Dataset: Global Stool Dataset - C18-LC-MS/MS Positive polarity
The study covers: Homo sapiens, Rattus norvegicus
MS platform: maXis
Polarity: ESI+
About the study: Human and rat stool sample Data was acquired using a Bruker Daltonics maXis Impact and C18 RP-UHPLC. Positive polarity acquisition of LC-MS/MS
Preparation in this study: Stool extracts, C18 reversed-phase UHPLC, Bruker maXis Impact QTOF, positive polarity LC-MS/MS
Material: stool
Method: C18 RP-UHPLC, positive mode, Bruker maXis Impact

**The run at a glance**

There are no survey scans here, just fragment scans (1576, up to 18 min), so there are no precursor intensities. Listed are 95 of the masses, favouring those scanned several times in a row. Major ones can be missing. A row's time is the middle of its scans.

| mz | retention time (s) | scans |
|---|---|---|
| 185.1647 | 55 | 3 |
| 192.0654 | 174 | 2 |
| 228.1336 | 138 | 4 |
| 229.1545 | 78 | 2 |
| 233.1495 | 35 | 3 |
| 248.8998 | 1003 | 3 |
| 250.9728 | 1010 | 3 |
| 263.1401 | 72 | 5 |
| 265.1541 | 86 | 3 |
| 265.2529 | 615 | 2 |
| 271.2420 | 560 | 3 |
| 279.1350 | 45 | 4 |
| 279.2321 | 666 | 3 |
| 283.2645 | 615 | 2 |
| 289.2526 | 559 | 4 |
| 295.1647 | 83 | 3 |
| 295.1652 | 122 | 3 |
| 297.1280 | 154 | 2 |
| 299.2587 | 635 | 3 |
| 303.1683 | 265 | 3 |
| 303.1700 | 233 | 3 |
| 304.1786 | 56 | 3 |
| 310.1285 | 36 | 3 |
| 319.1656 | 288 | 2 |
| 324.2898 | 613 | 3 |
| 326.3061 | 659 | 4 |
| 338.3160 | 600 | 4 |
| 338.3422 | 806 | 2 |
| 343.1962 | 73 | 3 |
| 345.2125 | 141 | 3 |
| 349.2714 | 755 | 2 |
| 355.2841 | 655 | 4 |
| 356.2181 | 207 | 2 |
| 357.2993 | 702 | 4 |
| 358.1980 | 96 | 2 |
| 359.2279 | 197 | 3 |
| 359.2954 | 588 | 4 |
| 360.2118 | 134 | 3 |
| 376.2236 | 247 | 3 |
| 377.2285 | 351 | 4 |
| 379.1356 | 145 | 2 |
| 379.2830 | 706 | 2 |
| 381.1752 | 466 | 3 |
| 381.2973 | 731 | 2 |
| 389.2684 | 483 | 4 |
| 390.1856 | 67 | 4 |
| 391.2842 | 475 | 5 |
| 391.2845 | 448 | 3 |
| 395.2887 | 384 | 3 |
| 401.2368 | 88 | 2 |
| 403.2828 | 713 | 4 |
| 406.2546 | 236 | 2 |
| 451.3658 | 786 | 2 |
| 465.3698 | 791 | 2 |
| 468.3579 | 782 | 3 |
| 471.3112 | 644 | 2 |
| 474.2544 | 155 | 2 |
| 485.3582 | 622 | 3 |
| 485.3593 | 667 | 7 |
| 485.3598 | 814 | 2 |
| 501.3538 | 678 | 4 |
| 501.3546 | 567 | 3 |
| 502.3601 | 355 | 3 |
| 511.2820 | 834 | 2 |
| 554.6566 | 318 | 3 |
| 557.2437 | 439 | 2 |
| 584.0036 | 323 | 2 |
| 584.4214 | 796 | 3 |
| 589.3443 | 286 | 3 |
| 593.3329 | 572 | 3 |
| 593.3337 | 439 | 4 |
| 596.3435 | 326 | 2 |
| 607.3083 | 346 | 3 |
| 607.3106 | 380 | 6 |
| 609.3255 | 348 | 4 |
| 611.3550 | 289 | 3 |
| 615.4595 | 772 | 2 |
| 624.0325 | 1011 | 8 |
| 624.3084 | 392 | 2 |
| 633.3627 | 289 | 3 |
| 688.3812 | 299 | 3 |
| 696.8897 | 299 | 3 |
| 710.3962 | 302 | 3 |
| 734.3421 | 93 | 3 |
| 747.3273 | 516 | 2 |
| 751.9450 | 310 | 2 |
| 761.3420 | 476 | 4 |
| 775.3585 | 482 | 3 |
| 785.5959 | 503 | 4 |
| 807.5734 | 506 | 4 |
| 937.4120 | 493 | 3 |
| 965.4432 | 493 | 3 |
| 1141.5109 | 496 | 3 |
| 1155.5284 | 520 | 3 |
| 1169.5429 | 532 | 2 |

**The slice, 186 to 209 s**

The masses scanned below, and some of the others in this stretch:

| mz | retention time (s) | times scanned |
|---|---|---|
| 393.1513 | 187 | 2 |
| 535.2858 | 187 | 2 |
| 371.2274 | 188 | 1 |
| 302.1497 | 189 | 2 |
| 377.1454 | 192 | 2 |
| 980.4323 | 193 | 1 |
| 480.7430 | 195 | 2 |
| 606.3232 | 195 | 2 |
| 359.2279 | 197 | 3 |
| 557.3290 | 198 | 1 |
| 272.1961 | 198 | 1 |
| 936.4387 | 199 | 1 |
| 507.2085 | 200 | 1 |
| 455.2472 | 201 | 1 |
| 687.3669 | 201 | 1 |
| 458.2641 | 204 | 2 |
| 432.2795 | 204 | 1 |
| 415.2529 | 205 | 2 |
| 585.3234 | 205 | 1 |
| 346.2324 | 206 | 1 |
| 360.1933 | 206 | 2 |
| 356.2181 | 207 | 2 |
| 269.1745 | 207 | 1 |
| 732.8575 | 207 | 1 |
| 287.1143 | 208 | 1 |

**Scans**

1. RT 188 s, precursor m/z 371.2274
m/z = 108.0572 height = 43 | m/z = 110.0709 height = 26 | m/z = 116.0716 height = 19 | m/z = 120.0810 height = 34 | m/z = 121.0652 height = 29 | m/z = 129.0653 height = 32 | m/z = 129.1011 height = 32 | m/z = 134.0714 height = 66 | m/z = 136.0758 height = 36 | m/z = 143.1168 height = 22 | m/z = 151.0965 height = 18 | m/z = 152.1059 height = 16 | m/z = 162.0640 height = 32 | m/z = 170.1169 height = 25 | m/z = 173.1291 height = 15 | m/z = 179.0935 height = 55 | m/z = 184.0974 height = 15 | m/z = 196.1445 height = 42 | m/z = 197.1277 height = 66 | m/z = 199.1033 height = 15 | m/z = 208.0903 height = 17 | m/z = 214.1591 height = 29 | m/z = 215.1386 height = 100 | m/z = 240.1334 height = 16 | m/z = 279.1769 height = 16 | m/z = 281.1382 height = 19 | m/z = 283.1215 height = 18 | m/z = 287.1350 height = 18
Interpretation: Small ions: 136.0758 C8H10NO+, 129.0653 C5H9N2O2+, 121.0652 C8H9O+, 120.0810 C8H10N+. Commonly read as 136.0758 (tyrosine immonium), 120.0810 (phenylalanine immonium), though other structures fit. Formula: undetermined. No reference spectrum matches.

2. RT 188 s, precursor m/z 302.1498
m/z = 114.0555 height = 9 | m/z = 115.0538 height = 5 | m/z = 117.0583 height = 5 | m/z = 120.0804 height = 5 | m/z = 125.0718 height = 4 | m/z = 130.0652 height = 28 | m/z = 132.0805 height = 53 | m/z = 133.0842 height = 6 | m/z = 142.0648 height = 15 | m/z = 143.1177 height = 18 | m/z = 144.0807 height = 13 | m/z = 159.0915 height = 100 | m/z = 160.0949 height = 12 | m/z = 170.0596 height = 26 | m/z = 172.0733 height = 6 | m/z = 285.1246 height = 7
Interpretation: Likely trp-pro, NC(Cc1c[nH]c2ccccc12)C(=O)N1CCCC1C(=O)O or a close isomer (C16H19N3O3, [M+H]+). Confidence 0.83. Class: Carboxylic acids and derivatives.
Annotated peaks:
m/z 114.0555 C5H8NO2+
m/z 115.0538 C9H7+
m/z 120.0804 C8H10N+
m/z 130.0652 C9H8N+
m/z 132.0805 C9H10N+
m/z 142.0648 C10H8N+
m/z 143.1177 C7H15N2O+
m/z 144.0807 C10H10N+
m/z 159.0915 C10H11N2+
m/z 170.0596 C11H8NO+
m/z 285.1246 C16H17N2O3+

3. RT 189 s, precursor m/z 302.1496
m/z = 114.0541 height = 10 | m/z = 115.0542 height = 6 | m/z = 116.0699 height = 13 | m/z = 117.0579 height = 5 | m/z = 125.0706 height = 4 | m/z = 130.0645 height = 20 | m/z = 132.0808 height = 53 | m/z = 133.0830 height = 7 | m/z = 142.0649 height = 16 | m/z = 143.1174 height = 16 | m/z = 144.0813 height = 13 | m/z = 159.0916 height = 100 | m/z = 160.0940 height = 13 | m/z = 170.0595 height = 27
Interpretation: Likely trp-pro, NC(Cc1c[nH]c2ccccc12)C(=O)N1CCCC1C(=O)O or a close isomer (C16H19N3O3, [M+H]+). Confidence 0.83.
Annotated peaks:
m/z 114.0541 C5H8NO2+
m/z 115.0542 C9H7+
m/z 116.0699 C5H10NO2+
m/z 125.0706 C6H9N2O+
m/z 130.0645 C9H8N+
m/z 132.0808 C9H10N+
m/z 142.0649 C10H8N+
m/z 143.1174 C7H15N2O+
m/z 144.0813 C10H10N+
m/z 159.0916 C10H11N2+
m/z 170.0595 C11H8NO+

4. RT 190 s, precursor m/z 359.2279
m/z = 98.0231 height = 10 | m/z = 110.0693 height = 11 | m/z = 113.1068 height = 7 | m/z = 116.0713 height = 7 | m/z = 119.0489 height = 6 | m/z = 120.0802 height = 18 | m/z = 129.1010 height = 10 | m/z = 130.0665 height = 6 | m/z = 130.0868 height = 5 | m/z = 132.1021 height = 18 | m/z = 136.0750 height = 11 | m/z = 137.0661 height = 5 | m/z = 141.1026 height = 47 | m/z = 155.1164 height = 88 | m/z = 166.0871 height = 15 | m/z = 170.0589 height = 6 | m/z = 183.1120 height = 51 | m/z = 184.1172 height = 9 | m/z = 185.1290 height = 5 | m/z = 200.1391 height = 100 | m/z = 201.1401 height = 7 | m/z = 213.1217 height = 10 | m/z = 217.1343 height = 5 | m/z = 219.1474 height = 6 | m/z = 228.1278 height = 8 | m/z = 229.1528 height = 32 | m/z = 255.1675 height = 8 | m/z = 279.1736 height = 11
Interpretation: [M+H]+ of C16H30N4O5; a weak lead is Asn-Ile-Leu, CCC(C)C(NC(=O)C(N)CC(N)=O)C(=O)NC(CC(C)C)C(=O)O or something close to it. A better scan would help confirm this. Confidence 0.50.
Annotated peaks:
m/z 98.0231 C4H4NO2+
m/z 113.1068 C6H13N2+
m/z 116.0713 C5H10NO2+
m/z 119.0489 C8H7O+
m/z 120.0802 C8H10N+
m/z 129.1010 C6H13N2O+
m/z 130.0868 C6H12NO2+
m/z 132.1021 C6H14NO2+
m/z 136.0750 C8H10NO+
m/z 141.1026 C7H13N2O+
m/z 170.0589 C11H8NO+
m/z 183.1120 C9H15N2O2+
m/z 185.1290 C9H17N2O2+
m/z 200.1391 C9H18N3O2+
m/z 213.1217 C10H17N2O3+
m/z 217.1343 C13H17N2O+
m/z 229.1528 C11H21N2O3+

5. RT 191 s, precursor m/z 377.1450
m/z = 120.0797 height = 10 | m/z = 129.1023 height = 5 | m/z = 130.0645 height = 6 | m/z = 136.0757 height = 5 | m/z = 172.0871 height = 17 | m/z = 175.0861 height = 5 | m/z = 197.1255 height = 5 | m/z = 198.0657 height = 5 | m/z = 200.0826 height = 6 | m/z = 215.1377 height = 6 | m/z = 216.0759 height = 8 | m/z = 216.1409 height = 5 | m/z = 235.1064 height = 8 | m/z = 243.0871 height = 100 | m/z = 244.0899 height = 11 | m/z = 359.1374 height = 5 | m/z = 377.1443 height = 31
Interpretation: [M+H]+ of C17H20N4O6, probably Riboflavin, Cc1cc2nc3c(=O)[nH]c(=O)nc-3n(CC(O)C(O)C(O)CO)c2cc1C. Confidence 0.89.
Annotated peaks:
m/z 120.0797 C8H10N+
m/z 129.1023 C6H13N2O+
m/z 130.0645 C9H8N+
m/z 136.0757 C8H10NO+
m/z 172.0871 C10H10N3+
m/z 175.0861 C10H11N2O+
m/z 198.0657 C11H8N3O+
m/z 216.0759 C11H10N3O2+
m/z 235.1064 C12H15N2O3+
m/z 377.1443 C17H21N4O6+ (precursor)
Possible structures for C17H20N4O6 [M+H]+ (probability):
Riboflavin, Cc1cc2nc3c(=O)[nH]c(=O)nc-3n(CC(O)C(O)C(O)CO)c2cc1C 0.89
other 0.11

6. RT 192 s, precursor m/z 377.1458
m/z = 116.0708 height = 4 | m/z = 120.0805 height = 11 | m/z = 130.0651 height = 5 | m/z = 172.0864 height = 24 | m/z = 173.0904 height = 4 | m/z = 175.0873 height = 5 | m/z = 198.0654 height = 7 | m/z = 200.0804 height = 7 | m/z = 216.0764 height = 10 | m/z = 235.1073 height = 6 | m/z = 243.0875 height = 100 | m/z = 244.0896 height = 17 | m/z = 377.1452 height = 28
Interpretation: C17H20N4O6, [M+H]+: Riboflavin or an isomer (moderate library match). Cc1cc2nc3c(=O)[nH]c(=O)nc-3n(CC(O)C(O)C(O)CO)c2cc1C.
Annotated peaks:
m/z 172.0864 C10H10N3+
m/z 198.0654 C11H8N3O+
m/z 200.0804 C11H10N3O+
m/z 243.0875 C12H11N4O2+
m/z 377.1452 C17H21N4O6+ (precursor)

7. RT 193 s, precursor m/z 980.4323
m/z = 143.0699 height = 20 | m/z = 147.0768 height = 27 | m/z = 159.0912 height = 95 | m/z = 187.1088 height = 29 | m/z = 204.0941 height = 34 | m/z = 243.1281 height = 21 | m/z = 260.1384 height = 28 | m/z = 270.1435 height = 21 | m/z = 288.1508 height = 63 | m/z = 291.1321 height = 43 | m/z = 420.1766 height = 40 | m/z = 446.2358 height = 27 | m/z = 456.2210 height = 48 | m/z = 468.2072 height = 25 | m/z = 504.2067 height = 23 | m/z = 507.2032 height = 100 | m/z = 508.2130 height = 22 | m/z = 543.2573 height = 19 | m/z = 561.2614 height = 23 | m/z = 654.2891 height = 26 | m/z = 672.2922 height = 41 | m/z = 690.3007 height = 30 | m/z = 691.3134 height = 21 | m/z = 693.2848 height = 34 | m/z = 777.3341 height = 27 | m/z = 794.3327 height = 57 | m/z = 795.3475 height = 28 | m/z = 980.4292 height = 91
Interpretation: Small ions: 159.0912 C10H11N2+. Commonly read as 159.0912 (tryptophan immonium), though other structures fit. Formula: undetermined. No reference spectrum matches.

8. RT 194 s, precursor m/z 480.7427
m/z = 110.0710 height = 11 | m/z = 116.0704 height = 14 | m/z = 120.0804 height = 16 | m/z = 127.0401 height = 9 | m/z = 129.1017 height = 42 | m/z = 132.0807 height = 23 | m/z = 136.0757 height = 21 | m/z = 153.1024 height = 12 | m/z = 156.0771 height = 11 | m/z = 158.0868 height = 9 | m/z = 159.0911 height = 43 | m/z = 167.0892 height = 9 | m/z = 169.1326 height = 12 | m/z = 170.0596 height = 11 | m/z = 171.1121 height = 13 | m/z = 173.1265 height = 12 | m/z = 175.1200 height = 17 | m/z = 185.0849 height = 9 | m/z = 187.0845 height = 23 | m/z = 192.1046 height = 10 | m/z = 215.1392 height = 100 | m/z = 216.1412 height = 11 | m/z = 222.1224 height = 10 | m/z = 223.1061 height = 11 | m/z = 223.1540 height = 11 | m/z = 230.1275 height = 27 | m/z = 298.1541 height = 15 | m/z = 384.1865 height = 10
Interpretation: Small ions: 159.0911 C10H11N2+, 153.1024 C8H13N2O+, 136.0757 C8H10NO+, 132.0807 C9H10N+, 120.0804 C8H10N+, 116.0704 C5H10NO2+. Commonly read as 159.0911 (tryptophan immonium), 136.0757 (tyrosine immonium), 120.0804 (phenylalanine immonium), though other structures fit. Formula: undetermined. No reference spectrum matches.

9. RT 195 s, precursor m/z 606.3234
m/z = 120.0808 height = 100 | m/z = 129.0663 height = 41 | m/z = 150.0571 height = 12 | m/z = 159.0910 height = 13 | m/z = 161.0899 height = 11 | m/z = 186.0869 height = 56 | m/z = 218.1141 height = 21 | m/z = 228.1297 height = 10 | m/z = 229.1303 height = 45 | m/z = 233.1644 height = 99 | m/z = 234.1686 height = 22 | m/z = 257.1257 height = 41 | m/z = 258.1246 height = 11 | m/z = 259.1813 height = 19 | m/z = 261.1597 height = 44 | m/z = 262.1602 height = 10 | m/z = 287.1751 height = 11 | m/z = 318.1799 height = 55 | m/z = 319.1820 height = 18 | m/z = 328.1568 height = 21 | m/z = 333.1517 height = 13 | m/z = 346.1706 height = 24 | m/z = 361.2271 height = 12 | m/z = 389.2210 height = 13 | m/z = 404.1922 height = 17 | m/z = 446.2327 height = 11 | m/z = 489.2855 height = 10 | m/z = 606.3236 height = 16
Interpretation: Ion C28H44N7O8+, likely [M+H]+ of C28H43N7O8; structure open. Confidence 0.96.
Annotated peaks:
m/z 120.0808 C8H10N+
m/z 129.0663 C5H9N2O2+
m/z 159.0910 C10H11N2+
m/z 186.0869 C7H12N3O3+
m/z 228.1297 C5H18N5O5+
m/z 233.1644 C14H21N2O+
m/z 259.1813 C16H23N2O+
m/z 261.1597 C15H21N2O2+
m/z 287.1751 C17H23N2O2+
m/z 318.1799 C17H24N3O3+
m/z 346.1706 C13H24N5O6+
m/z 361.2271 C24H29N2O+
m/z 389.2210 C25H29N2O2+
m/z 404.1922 C19H26N5O5+
m/z 446.2327 C17H32N7O7+
m/z 489.2855 C27H35N7O2+•
m/z 606.3236 C28H44N7O8+ (precursor)

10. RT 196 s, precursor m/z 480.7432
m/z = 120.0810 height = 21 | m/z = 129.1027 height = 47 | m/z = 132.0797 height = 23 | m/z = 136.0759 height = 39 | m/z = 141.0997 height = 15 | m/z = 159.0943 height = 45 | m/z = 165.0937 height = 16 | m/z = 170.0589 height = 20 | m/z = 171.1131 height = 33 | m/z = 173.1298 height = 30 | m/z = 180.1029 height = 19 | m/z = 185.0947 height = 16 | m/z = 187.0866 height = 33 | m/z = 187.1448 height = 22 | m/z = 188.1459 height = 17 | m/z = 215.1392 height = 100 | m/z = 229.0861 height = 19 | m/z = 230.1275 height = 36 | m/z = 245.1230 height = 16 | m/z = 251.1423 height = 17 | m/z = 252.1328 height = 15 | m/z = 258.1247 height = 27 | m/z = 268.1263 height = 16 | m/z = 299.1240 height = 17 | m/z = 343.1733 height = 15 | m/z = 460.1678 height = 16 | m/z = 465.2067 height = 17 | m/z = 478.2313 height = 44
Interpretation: Small ions: 136.0759 C8H10NO+, 132.0797 C9H10N+, 129.1027 C6H13N2O+, 120.0810 C8H10N+. Commonly read as 136.0759 (tyrosine immonium), 120.0810 (phenylalanine immonium), though other structures fit. Formula: undetermined. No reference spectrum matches.

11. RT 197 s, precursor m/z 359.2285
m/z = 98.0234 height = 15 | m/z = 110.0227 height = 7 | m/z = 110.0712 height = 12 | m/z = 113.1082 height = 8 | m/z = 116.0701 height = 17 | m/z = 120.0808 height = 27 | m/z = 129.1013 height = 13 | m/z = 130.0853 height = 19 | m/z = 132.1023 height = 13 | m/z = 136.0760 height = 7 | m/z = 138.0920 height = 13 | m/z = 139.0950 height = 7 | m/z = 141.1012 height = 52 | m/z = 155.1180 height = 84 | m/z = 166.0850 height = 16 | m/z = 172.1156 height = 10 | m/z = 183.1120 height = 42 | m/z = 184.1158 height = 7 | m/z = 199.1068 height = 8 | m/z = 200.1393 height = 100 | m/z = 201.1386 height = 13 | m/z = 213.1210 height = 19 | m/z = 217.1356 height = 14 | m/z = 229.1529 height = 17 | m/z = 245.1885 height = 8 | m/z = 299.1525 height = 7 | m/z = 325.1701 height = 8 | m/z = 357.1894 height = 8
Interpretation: [M+H]+ of C16H30N4O5; a weak lead is Asn-Ile-Leu, CCC(C)C(NC(=O)C(N)CC(N)=O)C(=O)NC(CC(C)C)C(=O)O or something close to it. A better scan would help confirm this. Confidence 0.51.
Annotated peaks:
m/z 98.0234 C4H4NO2+
m/z 110.0227 C5H4NO2+
m/z 110.0712 C5H8N3+
m/z 116.0701 C5H10NO2+
m/z 120.0808 C8H10N+
m/z 129.1013 C6H13N2O+
m/z 130.0853 C6H12NO2+
m/z 132.1023 C6H14NO2+
m/z 136.0760 C8H10NO+
m/z 138.0920 C8H12NO+
m/z 141.1012 C7H13N2O+
m/z 155.1180 C8H15N2O+
m/z 183.1120 C9H15N2O2+
m/z 199.1068 C9H15N2O3+
m/z 200.1393 C9H18N3O2+
m/z 201.1386 C13H17N2+
m/z 229.1529 C11H21N2O3+

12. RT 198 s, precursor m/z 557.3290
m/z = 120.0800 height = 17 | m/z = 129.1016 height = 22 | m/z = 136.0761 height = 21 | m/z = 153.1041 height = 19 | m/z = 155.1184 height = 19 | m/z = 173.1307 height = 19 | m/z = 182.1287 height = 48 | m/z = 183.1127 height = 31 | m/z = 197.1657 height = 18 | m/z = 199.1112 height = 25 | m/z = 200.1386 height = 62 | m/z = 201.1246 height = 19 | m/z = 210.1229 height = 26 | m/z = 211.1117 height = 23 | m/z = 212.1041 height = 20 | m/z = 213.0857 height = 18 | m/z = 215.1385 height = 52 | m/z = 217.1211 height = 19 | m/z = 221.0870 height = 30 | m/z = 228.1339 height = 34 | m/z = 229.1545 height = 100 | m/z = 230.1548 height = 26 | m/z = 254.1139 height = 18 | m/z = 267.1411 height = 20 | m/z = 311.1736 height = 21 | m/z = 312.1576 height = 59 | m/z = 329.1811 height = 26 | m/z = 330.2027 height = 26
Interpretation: Ion formula probably C25H45N6O8+. Confidence 0.79.
Annotated peaks:
m/z 120.0800 C8H10N+
m/z 129.1016 C6H13N2O+
m/z 136.0761 C8H10NO+
m/z 155.1184 C8H15N2O+
m/z 182.1287 C9H16N3O+
m/z 183.1127 C9H15N2O2+
m/z 199.1112 C14H15O+
m/z 200.1386 C9H18N3O2+
m/z 201.1246 C12H15N3+•
m/z 210.1229 C10H16N3O2+
m/z 211.1117 C15H15O+
m/z 213.0857 C9H13N2O4+
m/z 215.1385 C10H19N2O3+
m/z 217.1211 C14H17O2+
m/z 221.0870 C6H13N4O5+
m/z 228.1339 C10H18N3O3+
m/z 229.1545 C11H21N2O3+
m/z 230.1548 C15H20NO+
m/z 254.1139 C11H16N3O4+
m/z 267.1411 C7H19N6O5+
m/z 311.1736 C16H25NO5+•
m/z 312.1576 C16H24O6+•
m/z 329.1811 C14H25N4O5+
m/z 330.2027 C15H28N3O5+

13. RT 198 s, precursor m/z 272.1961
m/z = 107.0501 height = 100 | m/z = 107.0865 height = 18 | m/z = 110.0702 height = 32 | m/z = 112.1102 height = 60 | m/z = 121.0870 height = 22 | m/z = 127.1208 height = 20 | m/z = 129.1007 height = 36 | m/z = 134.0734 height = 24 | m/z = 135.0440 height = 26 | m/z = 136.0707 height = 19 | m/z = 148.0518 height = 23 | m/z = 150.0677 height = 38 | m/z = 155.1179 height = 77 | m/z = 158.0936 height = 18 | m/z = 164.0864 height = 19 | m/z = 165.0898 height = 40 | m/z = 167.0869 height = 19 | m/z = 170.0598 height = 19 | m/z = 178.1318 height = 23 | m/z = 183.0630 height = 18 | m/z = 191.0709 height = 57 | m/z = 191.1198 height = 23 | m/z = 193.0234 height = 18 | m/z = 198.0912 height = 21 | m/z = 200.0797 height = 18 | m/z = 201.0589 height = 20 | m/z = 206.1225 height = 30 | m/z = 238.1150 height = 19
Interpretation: Small ions: 155.1179 C8H15N2O+, 110.0702 C5H8N3+. Commonly read as 110.0702 (histidine immonium), though other structures fit. Formula: undetermined. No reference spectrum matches.

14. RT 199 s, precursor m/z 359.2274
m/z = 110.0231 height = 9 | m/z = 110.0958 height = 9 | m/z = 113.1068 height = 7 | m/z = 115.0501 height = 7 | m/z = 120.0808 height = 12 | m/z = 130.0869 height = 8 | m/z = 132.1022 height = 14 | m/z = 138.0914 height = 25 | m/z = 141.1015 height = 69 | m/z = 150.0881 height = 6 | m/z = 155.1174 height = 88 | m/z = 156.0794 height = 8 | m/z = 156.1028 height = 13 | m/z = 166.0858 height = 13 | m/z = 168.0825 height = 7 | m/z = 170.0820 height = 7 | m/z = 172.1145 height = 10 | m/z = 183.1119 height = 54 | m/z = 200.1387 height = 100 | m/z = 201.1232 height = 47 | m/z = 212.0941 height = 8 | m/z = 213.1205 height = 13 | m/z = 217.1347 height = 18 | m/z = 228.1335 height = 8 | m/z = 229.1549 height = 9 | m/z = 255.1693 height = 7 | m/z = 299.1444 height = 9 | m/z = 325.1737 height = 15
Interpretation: [M+H]+ of C16H30N4O5; a weak lead is Asn-Ile-Leu, CCC(C)C(NC(=O)C(N)CC(N)=O)C(=O)NC(CC(C)C)C(=O)O or something close to it. Confidence 0.51. Class: Polypeptides.
Annotated peaks:
m/z 110.0231 C5H4NO2+
m/z 110.0958 C7H12N+
m/z 113.1068 C6H13N2+
m/z 115.0501 C4H7N2O2+
m/z 120.0808 C8H10N+
m/z 130.0869 C6H12NO2+
m/z 132.1022 C6H14NO2+
m/z 138.0914 C8H12NO+
m/z 141.1015 C7H13N2O+
m/z 155.1174 C8H15N2O+
m/z 166.0858 C9H12NO2+
m/z 183.1119 C9H15N2O2+
m/z 200.1387 C9H18N3O2+
m/z 201.1232 C9H17N2O3+
m/z 228.1335 C10H18N3O3+
m/z 229.1549 C11H21N2O3+
m/z 255.1693 C13H23N2O3+

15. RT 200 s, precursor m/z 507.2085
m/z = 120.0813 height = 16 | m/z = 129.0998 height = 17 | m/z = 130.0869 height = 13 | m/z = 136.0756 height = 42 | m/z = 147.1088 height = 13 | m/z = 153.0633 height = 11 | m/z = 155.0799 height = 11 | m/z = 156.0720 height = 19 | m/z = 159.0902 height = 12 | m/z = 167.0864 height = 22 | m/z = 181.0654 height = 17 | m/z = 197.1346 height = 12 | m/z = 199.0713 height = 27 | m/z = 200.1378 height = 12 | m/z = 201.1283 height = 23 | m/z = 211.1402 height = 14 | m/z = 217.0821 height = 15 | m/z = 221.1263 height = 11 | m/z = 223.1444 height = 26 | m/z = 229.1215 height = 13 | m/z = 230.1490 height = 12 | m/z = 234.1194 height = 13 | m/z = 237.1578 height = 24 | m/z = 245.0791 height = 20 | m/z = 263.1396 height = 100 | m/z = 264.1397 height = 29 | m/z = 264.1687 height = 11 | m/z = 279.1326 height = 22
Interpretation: Small ions: 130.0869 C6H12NO2+, 120.0813 C8H10N+. Commonly read as 120.0813 (phenylalanine immonium), though other structures fit. Formula: undetermined. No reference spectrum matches.

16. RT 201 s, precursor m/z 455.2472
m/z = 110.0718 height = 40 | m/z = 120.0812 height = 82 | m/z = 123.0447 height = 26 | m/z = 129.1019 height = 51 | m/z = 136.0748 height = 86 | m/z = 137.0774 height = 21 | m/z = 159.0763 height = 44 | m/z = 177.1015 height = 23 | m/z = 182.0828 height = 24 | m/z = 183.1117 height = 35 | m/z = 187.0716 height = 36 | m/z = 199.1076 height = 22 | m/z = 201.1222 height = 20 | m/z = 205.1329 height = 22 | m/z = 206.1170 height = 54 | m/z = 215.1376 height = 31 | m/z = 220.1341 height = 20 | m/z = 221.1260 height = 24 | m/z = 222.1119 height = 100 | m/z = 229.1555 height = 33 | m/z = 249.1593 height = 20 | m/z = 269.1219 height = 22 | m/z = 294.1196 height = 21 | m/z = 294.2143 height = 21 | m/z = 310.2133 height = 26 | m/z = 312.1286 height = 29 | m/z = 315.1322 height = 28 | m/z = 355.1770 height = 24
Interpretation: Small ions: 123.0447 C7H7O2+, 120.0812 C8H10N+. Commonly read as 120.0812 (phenylalanine immonium), though other structures fit. Formula: undetermined. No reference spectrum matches.

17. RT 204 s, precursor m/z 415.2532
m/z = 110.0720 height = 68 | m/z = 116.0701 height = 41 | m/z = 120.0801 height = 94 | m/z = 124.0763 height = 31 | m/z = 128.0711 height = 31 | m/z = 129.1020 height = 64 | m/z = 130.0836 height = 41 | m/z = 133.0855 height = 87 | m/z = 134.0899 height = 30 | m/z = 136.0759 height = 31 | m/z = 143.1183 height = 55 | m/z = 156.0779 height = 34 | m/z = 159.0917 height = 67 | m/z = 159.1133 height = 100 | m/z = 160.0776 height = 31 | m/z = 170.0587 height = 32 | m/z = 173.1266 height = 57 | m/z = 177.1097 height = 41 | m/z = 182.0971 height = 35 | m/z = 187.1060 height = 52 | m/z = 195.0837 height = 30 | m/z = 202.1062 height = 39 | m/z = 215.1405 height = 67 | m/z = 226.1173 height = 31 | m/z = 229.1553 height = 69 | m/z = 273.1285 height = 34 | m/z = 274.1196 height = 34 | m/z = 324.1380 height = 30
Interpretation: Small ions: 143.1183 C7H15N2O+, 136.0759 C8H10NO+, 128.0711 C6H10NO2+, 124.0763 C7H10NO+, 120.0801 C8H10N+, 116.0701 C5H10NO2+. Commonly read as 136.0759 (tyrosine immonium), 120.0801 (phenylalanine immonium), though other structures fit. Formula: undetermined. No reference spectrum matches.

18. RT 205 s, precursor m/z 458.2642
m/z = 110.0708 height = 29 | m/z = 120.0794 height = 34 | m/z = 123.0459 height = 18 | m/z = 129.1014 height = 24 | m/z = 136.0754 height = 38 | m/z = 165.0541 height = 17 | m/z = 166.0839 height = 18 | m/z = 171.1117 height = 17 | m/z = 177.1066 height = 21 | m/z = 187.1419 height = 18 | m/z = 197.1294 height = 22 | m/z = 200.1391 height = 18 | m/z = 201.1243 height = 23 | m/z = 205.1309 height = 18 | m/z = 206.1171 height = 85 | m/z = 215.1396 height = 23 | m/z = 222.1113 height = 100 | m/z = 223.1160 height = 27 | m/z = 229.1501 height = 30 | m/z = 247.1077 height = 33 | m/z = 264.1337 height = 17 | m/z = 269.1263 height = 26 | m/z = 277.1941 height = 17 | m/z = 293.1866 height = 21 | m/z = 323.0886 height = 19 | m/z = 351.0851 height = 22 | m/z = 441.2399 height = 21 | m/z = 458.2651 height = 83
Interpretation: Ion formula probably C25H36N3O5+. Confidence 0.55.
Annotated peaks:
m/z 110.0708 C5H8N3+
m/z 129.1014 C6H13N2O+
m/z 136.0754 C8H10NO+
m/z 165.0541 C9H9O3+
m/z 171.1117 C8H15N2O2+
m/z 200.1391 C9H18N3O2+
m/z 206.1171 C12H16NO2+
m/z 215.1396 C10H19N2O3+
m/z 222.1113 C12H16NO3+
m/z 247.1077 C13H15N2O3+
m/z 264.1337 C13H18N3O3+
m/z 269.1263 C16H17N2O2+
m/z 277.1941 C21H25+
m/z 293.1866 C16H25N2O3+
m/z 441.2399 C25H33N2O5+
m/z 458.2651 C25H36N3O5+ (precursor)

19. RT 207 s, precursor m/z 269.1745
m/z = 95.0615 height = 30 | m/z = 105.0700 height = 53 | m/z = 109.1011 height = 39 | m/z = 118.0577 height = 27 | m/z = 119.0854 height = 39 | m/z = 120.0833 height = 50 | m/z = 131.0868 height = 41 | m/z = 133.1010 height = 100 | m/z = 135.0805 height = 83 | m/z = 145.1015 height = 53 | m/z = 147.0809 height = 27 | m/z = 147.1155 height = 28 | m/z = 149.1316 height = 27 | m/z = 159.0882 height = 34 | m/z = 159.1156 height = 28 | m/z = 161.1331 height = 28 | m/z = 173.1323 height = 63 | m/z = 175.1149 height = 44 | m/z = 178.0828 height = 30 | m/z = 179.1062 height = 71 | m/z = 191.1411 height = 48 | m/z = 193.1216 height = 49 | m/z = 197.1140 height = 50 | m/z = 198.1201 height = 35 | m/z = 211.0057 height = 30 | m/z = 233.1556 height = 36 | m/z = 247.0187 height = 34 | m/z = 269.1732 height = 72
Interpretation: Ion formula C15H25O4+; adduct and structure open.

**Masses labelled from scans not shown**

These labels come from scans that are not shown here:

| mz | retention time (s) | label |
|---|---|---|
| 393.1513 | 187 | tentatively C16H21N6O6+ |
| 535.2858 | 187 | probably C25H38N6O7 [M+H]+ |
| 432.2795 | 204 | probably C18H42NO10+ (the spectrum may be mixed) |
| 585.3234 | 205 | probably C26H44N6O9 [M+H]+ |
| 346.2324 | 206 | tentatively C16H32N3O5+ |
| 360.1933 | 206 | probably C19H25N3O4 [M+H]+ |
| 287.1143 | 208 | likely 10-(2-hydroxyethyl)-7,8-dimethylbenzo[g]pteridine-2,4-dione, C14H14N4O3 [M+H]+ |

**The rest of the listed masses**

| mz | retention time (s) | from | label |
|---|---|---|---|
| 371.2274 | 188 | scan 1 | unknown |
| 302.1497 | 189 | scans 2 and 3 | likely trp-pro or an isomer, C16H19N3O3 [M+H]+ |
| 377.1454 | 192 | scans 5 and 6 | likely Riboflavin, C17H20N4O6 [M+H]+ |
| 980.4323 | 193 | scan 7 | unknown |
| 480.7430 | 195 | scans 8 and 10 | unknown |
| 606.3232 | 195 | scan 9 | probably C28H43N7O8 [M+H]+ |
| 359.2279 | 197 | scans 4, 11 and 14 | tentatively Asn-Ile-Leu or an isomer, C16H30N4O5 [M+H]+ |
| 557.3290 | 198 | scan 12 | tentatively C25H45N6O8+ |
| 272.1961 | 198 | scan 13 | unknown |
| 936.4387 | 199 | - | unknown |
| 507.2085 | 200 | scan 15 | unknown |
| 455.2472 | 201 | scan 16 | unknown |
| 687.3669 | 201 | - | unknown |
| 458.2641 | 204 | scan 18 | tentatively C25H36N3O5+ |
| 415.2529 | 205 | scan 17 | unknown |
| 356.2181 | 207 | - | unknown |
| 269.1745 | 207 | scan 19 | probably C15H25O4+ |
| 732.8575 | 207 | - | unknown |